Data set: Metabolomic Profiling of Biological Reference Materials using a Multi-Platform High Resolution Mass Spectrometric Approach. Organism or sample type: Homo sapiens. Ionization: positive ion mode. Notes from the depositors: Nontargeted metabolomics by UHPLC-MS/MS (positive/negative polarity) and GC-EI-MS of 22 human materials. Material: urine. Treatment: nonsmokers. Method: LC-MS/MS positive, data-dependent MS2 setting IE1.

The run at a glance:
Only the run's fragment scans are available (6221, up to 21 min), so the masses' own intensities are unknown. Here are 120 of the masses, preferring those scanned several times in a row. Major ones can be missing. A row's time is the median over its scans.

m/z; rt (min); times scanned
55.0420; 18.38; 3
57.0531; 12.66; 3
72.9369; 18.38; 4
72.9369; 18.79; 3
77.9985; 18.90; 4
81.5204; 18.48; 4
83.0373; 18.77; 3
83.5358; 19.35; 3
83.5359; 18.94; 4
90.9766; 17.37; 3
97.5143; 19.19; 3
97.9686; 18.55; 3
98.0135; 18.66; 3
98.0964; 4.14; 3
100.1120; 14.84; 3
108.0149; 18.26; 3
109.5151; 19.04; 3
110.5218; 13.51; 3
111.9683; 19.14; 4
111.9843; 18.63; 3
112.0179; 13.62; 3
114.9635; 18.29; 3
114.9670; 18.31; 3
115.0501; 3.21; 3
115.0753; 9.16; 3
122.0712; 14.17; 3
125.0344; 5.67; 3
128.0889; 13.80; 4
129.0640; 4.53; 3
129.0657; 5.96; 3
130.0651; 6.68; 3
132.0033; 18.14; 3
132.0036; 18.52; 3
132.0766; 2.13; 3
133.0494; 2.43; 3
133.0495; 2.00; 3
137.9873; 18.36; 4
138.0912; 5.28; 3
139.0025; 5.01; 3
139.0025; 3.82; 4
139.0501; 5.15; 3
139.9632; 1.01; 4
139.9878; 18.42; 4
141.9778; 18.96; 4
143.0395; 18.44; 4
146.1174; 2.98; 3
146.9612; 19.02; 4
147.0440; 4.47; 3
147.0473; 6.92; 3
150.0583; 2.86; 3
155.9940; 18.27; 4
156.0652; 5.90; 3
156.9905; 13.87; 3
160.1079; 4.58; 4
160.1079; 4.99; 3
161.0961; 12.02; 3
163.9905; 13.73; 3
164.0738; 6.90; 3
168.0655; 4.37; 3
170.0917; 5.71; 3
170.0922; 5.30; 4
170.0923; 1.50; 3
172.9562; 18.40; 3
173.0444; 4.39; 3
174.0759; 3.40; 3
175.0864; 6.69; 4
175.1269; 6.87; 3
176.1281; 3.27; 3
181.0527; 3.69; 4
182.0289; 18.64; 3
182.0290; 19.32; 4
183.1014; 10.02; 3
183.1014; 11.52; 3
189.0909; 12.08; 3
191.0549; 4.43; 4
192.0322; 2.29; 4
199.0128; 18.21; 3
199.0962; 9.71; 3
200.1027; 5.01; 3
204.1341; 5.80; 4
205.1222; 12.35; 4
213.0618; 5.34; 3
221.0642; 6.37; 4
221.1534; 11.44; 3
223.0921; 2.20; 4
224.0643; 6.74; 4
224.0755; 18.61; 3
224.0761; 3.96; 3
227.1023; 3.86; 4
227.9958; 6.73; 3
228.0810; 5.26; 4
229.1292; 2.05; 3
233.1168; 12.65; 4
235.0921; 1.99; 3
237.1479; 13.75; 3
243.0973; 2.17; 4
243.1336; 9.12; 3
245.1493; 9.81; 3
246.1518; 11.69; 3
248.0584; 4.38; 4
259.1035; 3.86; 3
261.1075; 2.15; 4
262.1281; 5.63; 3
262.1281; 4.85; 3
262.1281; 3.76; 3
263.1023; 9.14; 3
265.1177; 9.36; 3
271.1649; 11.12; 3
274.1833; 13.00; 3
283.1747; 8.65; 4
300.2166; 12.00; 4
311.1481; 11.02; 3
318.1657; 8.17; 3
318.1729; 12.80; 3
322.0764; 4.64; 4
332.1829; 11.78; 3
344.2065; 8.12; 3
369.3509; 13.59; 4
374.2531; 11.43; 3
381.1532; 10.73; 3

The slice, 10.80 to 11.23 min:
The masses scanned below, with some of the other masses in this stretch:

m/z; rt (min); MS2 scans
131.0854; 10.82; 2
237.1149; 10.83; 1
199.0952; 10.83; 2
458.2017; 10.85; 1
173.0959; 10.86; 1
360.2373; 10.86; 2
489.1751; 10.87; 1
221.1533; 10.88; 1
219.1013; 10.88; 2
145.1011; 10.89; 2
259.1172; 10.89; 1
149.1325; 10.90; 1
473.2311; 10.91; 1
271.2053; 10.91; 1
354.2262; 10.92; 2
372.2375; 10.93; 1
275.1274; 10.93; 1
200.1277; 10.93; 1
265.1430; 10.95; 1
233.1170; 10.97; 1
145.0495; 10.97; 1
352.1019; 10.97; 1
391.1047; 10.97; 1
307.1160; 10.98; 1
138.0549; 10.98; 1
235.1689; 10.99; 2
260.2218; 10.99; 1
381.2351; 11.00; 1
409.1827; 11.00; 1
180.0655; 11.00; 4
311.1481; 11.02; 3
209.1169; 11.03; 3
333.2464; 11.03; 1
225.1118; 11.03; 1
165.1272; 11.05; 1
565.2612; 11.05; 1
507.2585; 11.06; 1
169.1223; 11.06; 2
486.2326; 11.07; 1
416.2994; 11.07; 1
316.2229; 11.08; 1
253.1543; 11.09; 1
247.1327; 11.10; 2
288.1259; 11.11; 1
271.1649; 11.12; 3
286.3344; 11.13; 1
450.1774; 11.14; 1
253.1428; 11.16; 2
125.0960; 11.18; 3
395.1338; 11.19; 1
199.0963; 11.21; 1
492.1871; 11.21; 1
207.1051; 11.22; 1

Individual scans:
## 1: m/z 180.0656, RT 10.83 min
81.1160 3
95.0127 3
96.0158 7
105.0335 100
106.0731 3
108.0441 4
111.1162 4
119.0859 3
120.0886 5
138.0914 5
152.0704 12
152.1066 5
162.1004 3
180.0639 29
Likely formula C9H9NO3 ([M+H]+, ion C9H10NO3+). A better scan would help confirm this. Confidence 0.85.
Structure candidates for C9H9NO3 [M+H]+, most likely first: Hippuric acid, O=C(O)CNC(=O)c1ccccc1 (0.32); Adrenochrome, CN1CC(O)C2=CC(=O)C(=O)C=C21 (0.07); other (0.61)
Peak assignments: 180.0639 = C9H10NO3+ precursor; 152.0704 = C8H10NO2+ (CO lost); 108.0441 = C6H6NO+ (C3H4O2 lost); 105.0335 = C7H5O+ (C2H5NO2 lost)

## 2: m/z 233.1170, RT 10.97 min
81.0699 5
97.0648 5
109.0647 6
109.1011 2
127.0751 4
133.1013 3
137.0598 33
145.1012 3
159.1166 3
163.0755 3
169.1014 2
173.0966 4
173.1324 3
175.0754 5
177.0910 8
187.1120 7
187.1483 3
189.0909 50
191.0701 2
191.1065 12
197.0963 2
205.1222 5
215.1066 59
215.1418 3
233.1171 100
Ion formula C14H17O3+; adduct and structure open. Confidence 1.00.
Peak assignments: 233.1171 = C14H17O3+ precursor; 215.1066 = C14H15O2+ (H2O lost); 205.1222 = C13H17O2+ (CO lost); 191.1065 = C12H15O2+ (C2H2O lost); 189.0909 = C12H13O2+ (C2H4O lost); 187.1120 = C13H15O+ (CH2O2 lost); 177.0910 = C11H13O2+ (C3H4O lost); 175.0754 = C11H11O2+ (C3H6O lost); 173.0966 = C12H13O+ (C2H4O2 lost); 163.0755 = C10H11O2+ (C4H6O lost); 159.1166 = C12H15+ (C2H2O3 lost); 145.1012 = C11H13+ (C3H4O3 lost); 137.0598 = C8H9O2+ (C6H8O lost); 133.1013 = C10H13+; 127.0751 = C7H11O2+; 109.1011 = C8H13+; 109.0647 = C7H9O+; 97.0648 = C6H9O+; 81.0699 = C6H9+

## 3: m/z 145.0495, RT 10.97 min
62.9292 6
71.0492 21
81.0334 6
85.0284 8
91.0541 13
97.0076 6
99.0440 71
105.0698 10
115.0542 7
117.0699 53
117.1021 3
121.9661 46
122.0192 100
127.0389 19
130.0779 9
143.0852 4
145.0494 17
Ion formula C6H9O4+; adduct and structure open.

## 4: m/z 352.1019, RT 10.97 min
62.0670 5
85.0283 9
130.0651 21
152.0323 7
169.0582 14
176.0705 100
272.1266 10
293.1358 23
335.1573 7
Mass differences fit C6H8O6 to 176.0705. Formula candidates: C16H18NO8+ 0.67. Under C16H18NO8+: fragments: 176.0705 C10H10NO2+, 85.0283 C4H5O2+.

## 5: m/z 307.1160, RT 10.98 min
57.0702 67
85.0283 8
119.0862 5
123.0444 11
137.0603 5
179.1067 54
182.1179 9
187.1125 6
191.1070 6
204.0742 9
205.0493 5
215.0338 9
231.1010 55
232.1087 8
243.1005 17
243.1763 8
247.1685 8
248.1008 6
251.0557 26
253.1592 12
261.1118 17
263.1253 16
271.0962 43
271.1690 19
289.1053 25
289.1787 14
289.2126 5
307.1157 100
Mass differences fit H2O to 289.1053, 2 H2O to 271.0962, CH2O2 to 261.1118, CH2O2 + H2O to 243.1005. Small ions: 123.0444 C7H7O2+, 85.0283 C4H5O2+, 57.0702 C4H9+. Formula candidates: C15H16N4NaO2+ 0.16.

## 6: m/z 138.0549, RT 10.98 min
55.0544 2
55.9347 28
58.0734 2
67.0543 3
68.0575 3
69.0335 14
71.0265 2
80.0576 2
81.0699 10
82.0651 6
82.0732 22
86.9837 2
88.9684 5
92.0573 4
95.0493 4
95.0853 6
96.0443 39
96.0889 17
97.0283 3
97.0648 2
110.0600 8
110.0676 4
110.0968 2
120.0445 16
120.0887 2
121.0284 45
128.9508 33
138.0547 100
Ion formula C7H8NO2+; adduct and structure open. Another ion of the same compound would help confirm this. Confidence 0.91.
Peak assignments: 138.0547 = C7H8NO2+ precursor; 121.0284 = C7H5O2+ (NH3 lost); 120.0445 = C7H6NO+ (H2O lost); 110.0600 = C6H8NO+ (CO lost); 97.0283 = C5H5O2+ (C2H3N lost); 96.0443 = C5H6NO+ (C2H2O lost); 95.0493 = C6H7O+ (HNCO lost); 82.0651 = C5H8N+ (C2O2 lost); 69.0335 = C4H5O+ (C3H3NO lost); 67.0543 = C5H7+ (C2HNO2 lost); 55.0544 = C4H7+ (C3HNO2 lost)

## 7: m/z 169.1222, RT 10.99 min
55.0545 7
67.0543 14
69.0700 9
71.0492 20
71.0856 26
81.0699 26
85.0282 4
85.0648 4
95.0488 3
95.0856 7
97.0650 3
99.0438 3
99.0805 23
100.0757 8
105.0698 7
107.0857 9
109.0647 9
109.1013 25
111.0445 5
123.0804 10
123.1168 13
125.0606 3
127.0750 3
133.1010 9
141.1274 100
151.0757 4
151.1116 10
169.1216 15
Ion formula C10H17O2+; adduct and structure open. Confidence 1.00.
Peak assignments: 169.1216 = C10H17O2+ precursor; 151.1116 = C10H15O+ (H2O lost); 141.1274 = C9H17O+ (CO lost); 133.1010 = C10H13+ (2 H2O lost); 123.1168 = C9H15+ (CH2O2 lost); 123.0804 = C8H11O+ (C2H6O lost); 111.0445 = C6H7O2+ (C4H10 lost); 109.1013 = C8H13+ (C2H4O2 lost); 109.0647 = C7H9O+ (C3H8O lost); 107.0857 = C8H11+ (C2H6O2 lost); 105.0698 = C8H9+; 99.0805 = C6H11O+ (C4H6O lost); 95.0856 = C7H11+ (C3H6O2 lost); 81.0699 = C6H9+ (C4H8O2 lost); 71.0856 = C5H11+ (C5H6O2 lost); 71.0492 = C4H7O+ (C6H10O lost); 69.0700 = C5H9+; 67.0543 = C5H7+; 55.0545 = C4H7+

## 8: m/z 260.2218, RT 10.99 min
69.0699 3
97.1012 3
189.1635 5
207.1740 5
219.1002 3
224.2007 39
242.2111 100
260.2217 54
Likely formula C14H29NO3 ([M+H]+, ion C14H30NO3+). Confidence 0.97.
Peak assignments: 260.2217 = C14H30NO3+ precursor; 242.2111 = C14H28NO2+ (H2O lost); 224.2007 = C14H26NO+ (2 H2O lost); 207.1740 = C14H23O+ (2 H2O + NH3 lost); 189.1635 = C14H21+

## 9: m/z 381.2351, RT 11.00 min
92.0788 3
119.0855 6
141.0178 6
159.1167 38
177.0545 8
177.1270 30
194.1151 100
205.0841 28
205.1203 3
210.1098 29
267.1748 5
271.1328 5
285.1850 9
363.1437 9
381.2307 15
Small ions: 159.1167 C12H15+, 119.0855 C9H11+.

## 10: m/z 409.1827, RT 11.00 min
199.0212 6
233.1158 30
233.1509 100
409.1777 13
Likely formula C19H30O8 ([M+Na]+, ion C19H30NaO8+). Confidence 0.94.
Peak assignments: 233.1509 = C13H22NaO2+; 199.0212 = C6H8NaO6+

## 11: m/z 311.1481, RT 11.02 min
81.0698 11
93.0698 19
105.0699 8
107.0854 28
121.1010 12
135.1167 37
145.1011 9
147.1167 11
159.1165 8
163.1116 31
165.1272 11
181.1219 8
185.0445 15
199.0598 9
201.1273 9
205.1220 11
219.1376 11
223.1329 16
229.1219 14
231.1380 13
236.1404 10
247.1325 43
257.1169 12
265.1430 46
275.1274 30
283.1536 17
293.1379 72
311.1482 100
Ion formula C16H23O6+; adduct and structure open. Confidence 1.00.
Structure candidates for C16H22O6 [M+H]+, most likely first: CC1=C(C(=O)O)OC2OC3(C)CCC4C(C)CCC1C24OO3 (0.18); CC1CCC2C(C3CO3)C(=O)OC3OC4(C)CCC1C32OO4 (0.09); other (0.73)
Peak assignments: 311.1482 = C16H23O6+ precursor; 293.1379 = C16H21O5+ (H2O lost); 283.1536 = C15H23O5+ (CO lost); 275.1274 = C16H19O4+ (2 H2O lost); 265.1430 = C15H21O4+ (CH2O2 lost); 257.1169 = C16H17O3+ (3 H2O lost); 247.1325 = C15H19O3+ (CH2O2 + H2O lost); 236.1404 = C14H20O3+•; 231.1380 = C15H19O2+ (CH4O4 lost); 229.1219 = C15H17O2+; 223.1329 = C13H19O3+ (C3H4O3 lost); 219.1376 = C14H19O2+ (C2H4O4 lost); 205.1220 = C13H17O2+; 201.1273 = C14H17O+; 199.0598 = C9H11O5+; 185.0445 = C8H9O5+; 181.1219 = C11H17O2+; 165.1272 = C11H17O+; 163.1116 = C11H15O+; 159.1165 = C12H15+; 147.1167 = C11H15+; 145.1011 = C11H13+; 135.1167 = C10H15+; 121.1010 = C9H13+; 107.0854 = C8H11+; 105.0699 = C8H9+; 93.0698 = C7H9+; 81.0698 = C6H9+

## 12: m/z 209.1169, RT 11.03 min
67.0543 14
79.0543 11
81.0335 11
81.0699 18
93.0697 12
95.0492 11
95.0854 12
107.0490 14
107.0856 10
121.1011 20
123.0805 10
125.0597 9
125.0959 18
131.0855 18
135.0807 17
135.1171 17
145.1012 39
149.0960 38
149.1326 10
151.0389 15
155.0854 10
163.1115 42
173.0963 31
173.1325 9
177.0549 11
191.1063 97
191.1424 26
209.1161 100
Ion formula C12H17O3+; adduct and structure open. Confidence 1.00.
Peak assignments: 209.1161 = C12H17O3+ precursor; 191.1063 = C12H15O2+ (H2O lost); 173.0963 = C12H13O+ (2 H2O lost); 163.1115 = C11H15O+ (CH2O2 lost); 155.0854 = C12H11+ (3 H2O lost); 151.0389 = C8H7O3+ (C4H10 lost); 149.0960 = C10H13O+ (C2H4O2 lost); 145.1012 = C11H13+ (CH2O2 + H2O lost); 135.1171 = C10H15+ (C2H2O3 lost); 135.0807 = C9H11O+ (C3H6O2 lost); 131.0855 = C10H11+ (C2H6O3 lost); 125.0959 = C8H13O+ (C4H4O2 lost); 125.0597 = C7H9O2+ (C5H8O lost); 123.0805 = C8H11O+ (C4H6O2 lost); 121.1011 = C9H13+ (C3H4O3 lost); 107.0856 = C8H11+; 107.0490 = C7H7O+; 95.0854 = C7H11+; 95.0492 = C6H7O+; 93.0697 = C7H9+; 81.0699 = C6H9+; 81.0335 = C5H5O+; 79.0543 = C6H7+; 67.0543 = C5H7+

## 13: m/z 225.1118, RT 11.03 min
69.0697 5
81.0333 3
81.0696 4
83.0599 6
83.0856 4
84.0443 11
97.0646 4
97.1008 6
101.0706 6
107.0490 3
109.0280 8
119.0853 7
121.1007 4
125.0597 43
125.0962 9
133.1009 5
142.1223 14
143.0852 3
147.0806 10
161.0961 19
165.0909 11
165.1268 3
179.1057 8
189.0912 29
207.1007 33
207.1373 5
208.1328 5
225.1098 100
Mass differences fit H2O to 207.1007, 2 H2O to 189.0912, C2H4O2 to 165.0909, CH2O2 + H2O to 161.0961. Small ions: 133.1009 C10H13+, 125.0962 C8H13O+, 125.0597 C7H9O2+, 121.1007 C9H13+, 119.0853 C9H11+, 109.0280 C6H5O2+, 107.0490 C7H7O+, 101.0706 C4H9N2O+, 97.1008 C7H13+, 97.0646 C6H9O+, 83.0856 C6H11+, 83.0599 C4H7N2+, 81.0696 C6H9+, 81.0333 C5H5O+, 69.0697 C5H9+.

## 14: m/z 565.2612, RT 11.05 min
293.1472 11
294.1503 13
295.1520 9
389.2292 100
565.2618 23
Likely formula C27H42O11 ([M+Na]+, ion C27H42NaO11+). Confidence 0.95.
Structure candidates for C27H42O11 [M+Na]+, most likely first: Cortolone-3-glucuronide, CC12CC(OC3OC(C(=O)O)C(O)C(O)C3O)CCC1CCC1C2C(=O)CC2(C)C1CCC2(O)C(O)CO (0.45); CC12CCC(O)CC1CCC1C2C(O)CC2(C)C1CCC2(O)C(=O)COC1OC(C(=O)O)C(O)C(O)C1O (0.15); CC12CCC(OC3OC(C(=O)O)C(O)C(O)C3O)CC1CCC1C2C(O)CC2(C)C1CCC2(O)C(=O)CO (0.12); CC(=O)C1CCC2C3CCC4CC(O)(OC5OC(C(=O)O)C(O)C(O)C5O)C(O)(O)CC4(C)C3CCC12C (0.03); other (0.25)
Peak assignments: 565.2618 = C27H42NaO11+ precursor; 389.2292 = C21H34NaO5+; 295.1520 = C14H24NaO5+

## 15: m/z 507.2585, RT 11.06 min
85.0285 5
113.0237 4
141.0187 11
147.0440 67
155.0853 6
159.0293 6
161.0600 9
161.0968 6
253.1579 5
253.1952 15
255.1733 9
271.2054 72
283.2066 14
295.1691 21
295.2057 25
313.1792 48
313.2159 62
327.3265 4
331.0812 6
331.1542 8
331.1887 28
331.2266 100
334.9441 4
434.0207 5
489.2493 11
Likely formula C27H38O9 ([M+H]+, ion C27H39O9+). Confidence 0.82.
Peak assignments: 489.2493 = C27H37O8+ (H2O lost); 331.2266 = C21H31O3+; 331.1542 = C19H23O5+; 313.2159 = C21H29O2+; 313.1792 = C20H25O3+; 295.2057 = C21H27O+; 295.1691 = C20H23O2+; 271.2054 = C19H27O+; 255.1733 = C18H23O+; 253.1952 = C19H25+; 253.1579 = C18H21O+; 161.0968 = C11H13O+; 161.0600 = C10H9O2+; 159.0293 = C6H7O5+; 155.0853 = C12H11+; 147.0440 = C9H7O2+; 141.0187 = C6H5O4+; 113.0237 = C5H5O3+; 85.0285 = C4H5O2+

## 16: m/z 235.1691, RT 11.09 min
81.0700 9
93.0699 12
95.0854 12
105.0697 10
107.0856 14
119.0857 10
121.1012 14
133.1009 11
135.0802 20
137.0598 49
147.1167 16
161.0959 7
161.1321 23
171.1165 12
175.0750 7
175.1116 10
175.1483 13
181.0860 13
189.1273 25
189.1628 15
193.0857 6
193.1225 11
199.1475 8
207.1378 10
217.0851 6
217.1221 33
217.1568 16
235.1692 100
Ion formula C15H23O2+; adduct and structure open. Confidence 1.00.
Structure candidates for C15H22O2 [M+H]+, most likely first: Valerenic acid, CC(=CC1CCC(C)C2CCC(C)=C12)C(=O)O (0.27); other (0.73)
Peak assignments: 235.1692 = C15H23O2+ precursor; 207.1378 = C13H19O2+ (C2H4 lost); 199.1475 = C15H19+ (2 H2O lost); 193.1225 = C12H17O2+ (C3H6 lost); 189.1628 = C14H21+ (CH2O2 lost); 189.1273 = C13H17O+ (C2H6O lost); 175.1483 = C13H19+ (C2H4O2 lost); 175.1116 = C12H15O+ (C3H8O lost); 171.1165 = C13H15+; 161.1321 = C12H17+ (C3H6O2 lost); 161.0959 = C11H13O+ (C4H10O lost); 147.1167 = C11H15+ (C4H8O2 lost); 137.0598 = C8H9O2+ (C7H14 lost); 135.0802 = C9H11O+; 133.1009 = C10H13+; 121.1012 = C9H13+; 119.0857 = C9H11+; 107.0856 = C8H11+; 105.0697 = C8H9+; 95.0854 = C7H11+; 93.0699 = C7H9+; 81.0700 = C6H9+

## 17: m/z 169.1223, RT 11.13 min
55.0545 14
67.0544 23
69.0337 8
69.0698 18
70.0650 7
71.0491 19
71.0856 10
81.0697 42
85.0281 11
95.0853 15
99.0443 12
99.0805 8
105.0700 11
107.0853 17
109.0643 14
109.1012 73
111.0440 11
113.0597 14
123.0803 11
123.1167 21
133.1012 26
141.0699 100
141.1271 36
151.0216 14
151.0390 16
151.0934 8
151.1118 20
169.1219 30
Likely formula C10H16O2 ([M+H]+, ion C10H17O2+). Confidence 0.85.
Structure candidates for C10H16O2 [M+H]+, most likely first: Jasmine lactone, CCC=CCC1CCCC(=O)O1 (0.13); UNII-X12NB2ST6R, CCC=CCCC1CCC(=O)O1 (0.04); other (0.83)
Peak assignments: 169.1219 = C10H17O2+ precursor; 151.1118 = C10H15O+ (H2O lost); 141.1271 = C9H17O+ (CO lost); 133.1012 = C10H13+ (2 H2O lost); 123.1167 = C9H15+ (CH2O2 lost); 123.0803 = C8H11O+ (C2H6O lost); 113.0597 = C6H9O2+ (C4H8 lost); 111.0440 = C6H7O2+ (C4H10 lost); 109.1012 = C8H13+ (C2H4O2 lost); 109.0643 = C7H9O+ (C3H8O lost); 107.0853 = C8H11+ (C2H6O2 lost); 105.0700 = C8H9+; 99.0805 = C6H11O+ (C4H6O lost); 99.0443 = C5H7O2+ (C5H10 lost); 95.0853 = C7H11+ (C3H6O2 lost); 85.0281 = C4H5O2+ (C6H12 lost); 81.0697 = C6H9+ (C4H8O2 lost); 71.0856 = C5H11+ (C5H6O2 lost); 71.0491 = C4H7O+ (C6H10O lost); 69.0698 = C5H9+; 69.0337 = C4H5O+; 67.0544 = C5H7+; 55.0545 = C4H7+

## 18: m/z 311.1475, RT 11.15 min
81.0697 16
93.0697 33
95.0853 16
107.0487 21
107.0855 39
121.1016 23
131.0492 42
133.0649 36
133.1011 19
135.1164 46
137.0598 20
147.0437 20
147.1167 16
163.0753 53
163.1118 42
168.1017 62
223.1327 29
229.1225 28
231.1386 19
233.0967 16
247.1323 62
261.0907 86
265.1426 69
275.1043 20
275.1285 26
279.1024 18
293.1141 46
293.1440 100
Mass differences fit CH2O2 to 265.1426, CH2O2 + H2O to 247.1323, C6H8O6 to 135.1164. Small ions: 163.1118 C11H15O+, 147.1167 C11H15+, 137.0598 C8H9O2+, 135.1164 C10H15+, 133.1011 C10H13+, 121.1016 C9H13+, 107.0855 C8H11+, 107.0487 C7H7O+, 95.0853 C7H11+, 93.0697 C7H9+, 81.0697 C6H9+.

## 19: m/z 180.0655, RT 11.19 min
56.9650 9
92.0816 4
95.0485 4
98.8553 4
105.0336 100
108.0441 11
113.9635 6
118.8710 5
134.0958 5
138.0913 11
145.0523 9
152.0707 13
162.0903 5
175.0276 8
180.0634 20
Tentatively Hippuric acid, O=C(O)CNC(=O)c1ccccc1 (C9H9NO3, [M+H]+). A better scan would help confirm this. Confidence 0.58.
Structure candidates for C9H9NO3 [M+H]+, most likely first: Hippuric acid, O=C(O)CNC(=O)c1ccccc1 (0.58); other (0.42)
Peak assignments: 180.0634 = C9H10NO3+ precursor; 152.0707 = C8H10NO2+ (CO lost); 108.0441 = C6H6NO+ (C3H4O2 lost); 105.0336 = C7H5O+ (C2H5NO2 lost); 95.0485 = C6H7O+ (C3H3NO2 lost)

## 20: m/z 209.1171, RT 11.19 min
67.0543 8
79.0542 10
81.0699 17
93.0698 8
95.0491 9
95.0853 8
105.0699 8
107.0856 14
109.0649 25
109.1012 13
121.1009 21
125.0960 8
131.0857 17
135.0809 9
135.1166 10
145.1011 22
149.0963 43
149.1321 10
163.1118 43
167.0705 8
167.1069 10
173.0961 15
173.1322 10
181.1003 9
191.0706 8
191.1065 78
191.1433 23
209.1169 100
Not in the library, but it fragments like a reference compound (CC(C(=O)O)=C1CCC2(C)CCC(=O)C(C)C2C1=O) offset by -56.0262 = -C3H4O. Likely C12H16O3, observed as [M+H]+. Treat the relationship as a lead only.
Peak assignments: 209.1169 = C12H17O3+ precursor; 191.1065 = C12H15O2+ (H2O lost); 173.0961 = C12H13O+ (2 H2O lost); 163.1118 = C11H15O+ (CH2O2 lost); 149.0963 = C10H13O+ (C2H4O2 lost); 145.1011 = C11H13+ (CH2O2 + H2O lost); 135.1166 = C10H15+ (C2H2O3 lost); 135.0809 = C9H11O+ (C3H6O2 lost); 131.0857 = C10H11+ (C2H6O3 lost); 121.1009 = C9H13+ (C3H4O3 lost); 109.0649 = C7H9O+; 107.0856 = C8H11+; 105.0699 = C8H9+; 95.0853 = C7H11+; 95.0491 = C6H7O+; 93.0698 = C7H9+; 81.0699 = C6H9+; 79.0542 = C6H7+; 67.0543 = C5H7+

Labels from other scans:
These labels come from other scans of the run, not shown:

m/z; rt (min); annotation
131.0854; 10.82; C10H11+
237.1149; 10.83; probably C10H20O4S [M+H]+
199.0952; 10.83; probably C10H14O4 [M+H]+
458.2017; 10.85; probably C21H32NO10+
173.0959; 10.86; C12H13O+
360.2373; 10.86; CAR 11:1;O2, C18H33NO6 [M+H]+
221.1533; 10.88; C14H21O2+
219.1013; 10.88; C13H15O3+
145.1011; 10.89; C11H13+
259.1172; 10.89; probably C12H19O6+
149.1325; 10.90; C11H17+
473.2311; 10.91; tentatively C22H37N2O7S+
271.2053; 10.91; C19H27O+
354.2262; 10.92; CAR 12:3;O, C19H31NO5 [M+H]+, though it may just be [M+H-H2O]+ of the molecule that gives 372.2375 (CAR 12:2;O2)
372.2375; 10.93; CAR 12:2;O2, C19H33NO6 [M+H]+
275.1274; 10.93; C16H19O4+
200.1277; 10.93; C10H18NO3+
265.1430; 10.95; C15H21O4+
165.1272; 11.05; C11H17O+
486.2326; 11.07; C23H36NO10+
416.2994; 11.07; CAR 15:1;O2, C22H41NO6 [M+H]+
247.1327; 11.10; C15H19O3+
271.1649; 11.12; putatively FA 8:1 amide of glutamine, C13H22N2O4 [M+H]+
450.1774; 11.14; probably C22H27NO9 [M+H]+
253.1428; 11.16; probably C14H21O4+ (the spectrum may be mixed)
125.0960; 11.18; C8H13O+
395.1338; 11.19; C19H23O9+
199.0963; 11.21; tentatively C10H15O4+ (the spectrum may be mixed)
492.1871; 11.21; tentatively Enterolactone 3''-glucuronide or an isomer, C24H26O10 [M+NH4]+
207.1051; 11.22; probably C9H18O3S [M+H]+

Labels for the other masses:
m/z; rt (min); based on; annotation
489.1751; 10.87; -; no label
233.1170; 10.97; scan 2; C14H17O3+
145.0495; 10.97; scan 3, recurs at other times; probably C6H9O4+ (perhaps background, or a peak's tail)
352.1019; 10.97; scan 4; no label
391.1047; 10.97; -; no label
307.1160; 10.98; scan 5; no label
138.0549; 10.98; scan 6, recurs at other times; probably C7H8NO2+ (perhaps background, or a peak's tail)
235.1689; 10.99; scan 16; C15H23O2+
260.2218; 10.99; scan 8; probably C14H29NO3 [M+H]+
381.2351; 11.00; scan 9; no label
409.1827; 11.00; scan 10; probably C19H30O8 [M+Na]+
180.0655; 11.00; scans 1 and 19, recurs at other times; tentatively Hippuric acid, C9H9NO3 [M+H]+ (perhaps background, or a peak's tail)
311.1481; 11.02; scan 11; C16H23O6+
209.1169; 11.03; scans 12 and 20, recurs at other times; probably C12H16O3 [M+H]+ (perhaps background, or a peak's tail)
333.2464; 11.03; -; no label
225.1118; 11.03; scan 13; no label
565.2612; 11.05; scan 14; probably C27H42O11 [M+Na]+
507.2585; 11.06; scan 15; probably C27H38O9 [M+H]+
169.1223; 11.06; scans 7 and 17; probably C10H16O2 [M+H]+
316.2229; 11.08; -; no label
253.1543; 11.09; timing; probably [M+H-H2O]+ of the molecule that gives 271.1649 (putatively FA 8:1 amide of glutamine)
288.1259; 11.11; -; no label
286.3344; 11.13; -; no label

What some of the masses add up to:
- At 11.12 min, 2 masses probably come from one molecule, putatively FA 8:1 amide of glutamine (C13H22N2O4): 271.1649 [M+H]+ and 253.1543 [M+H-H2O]+.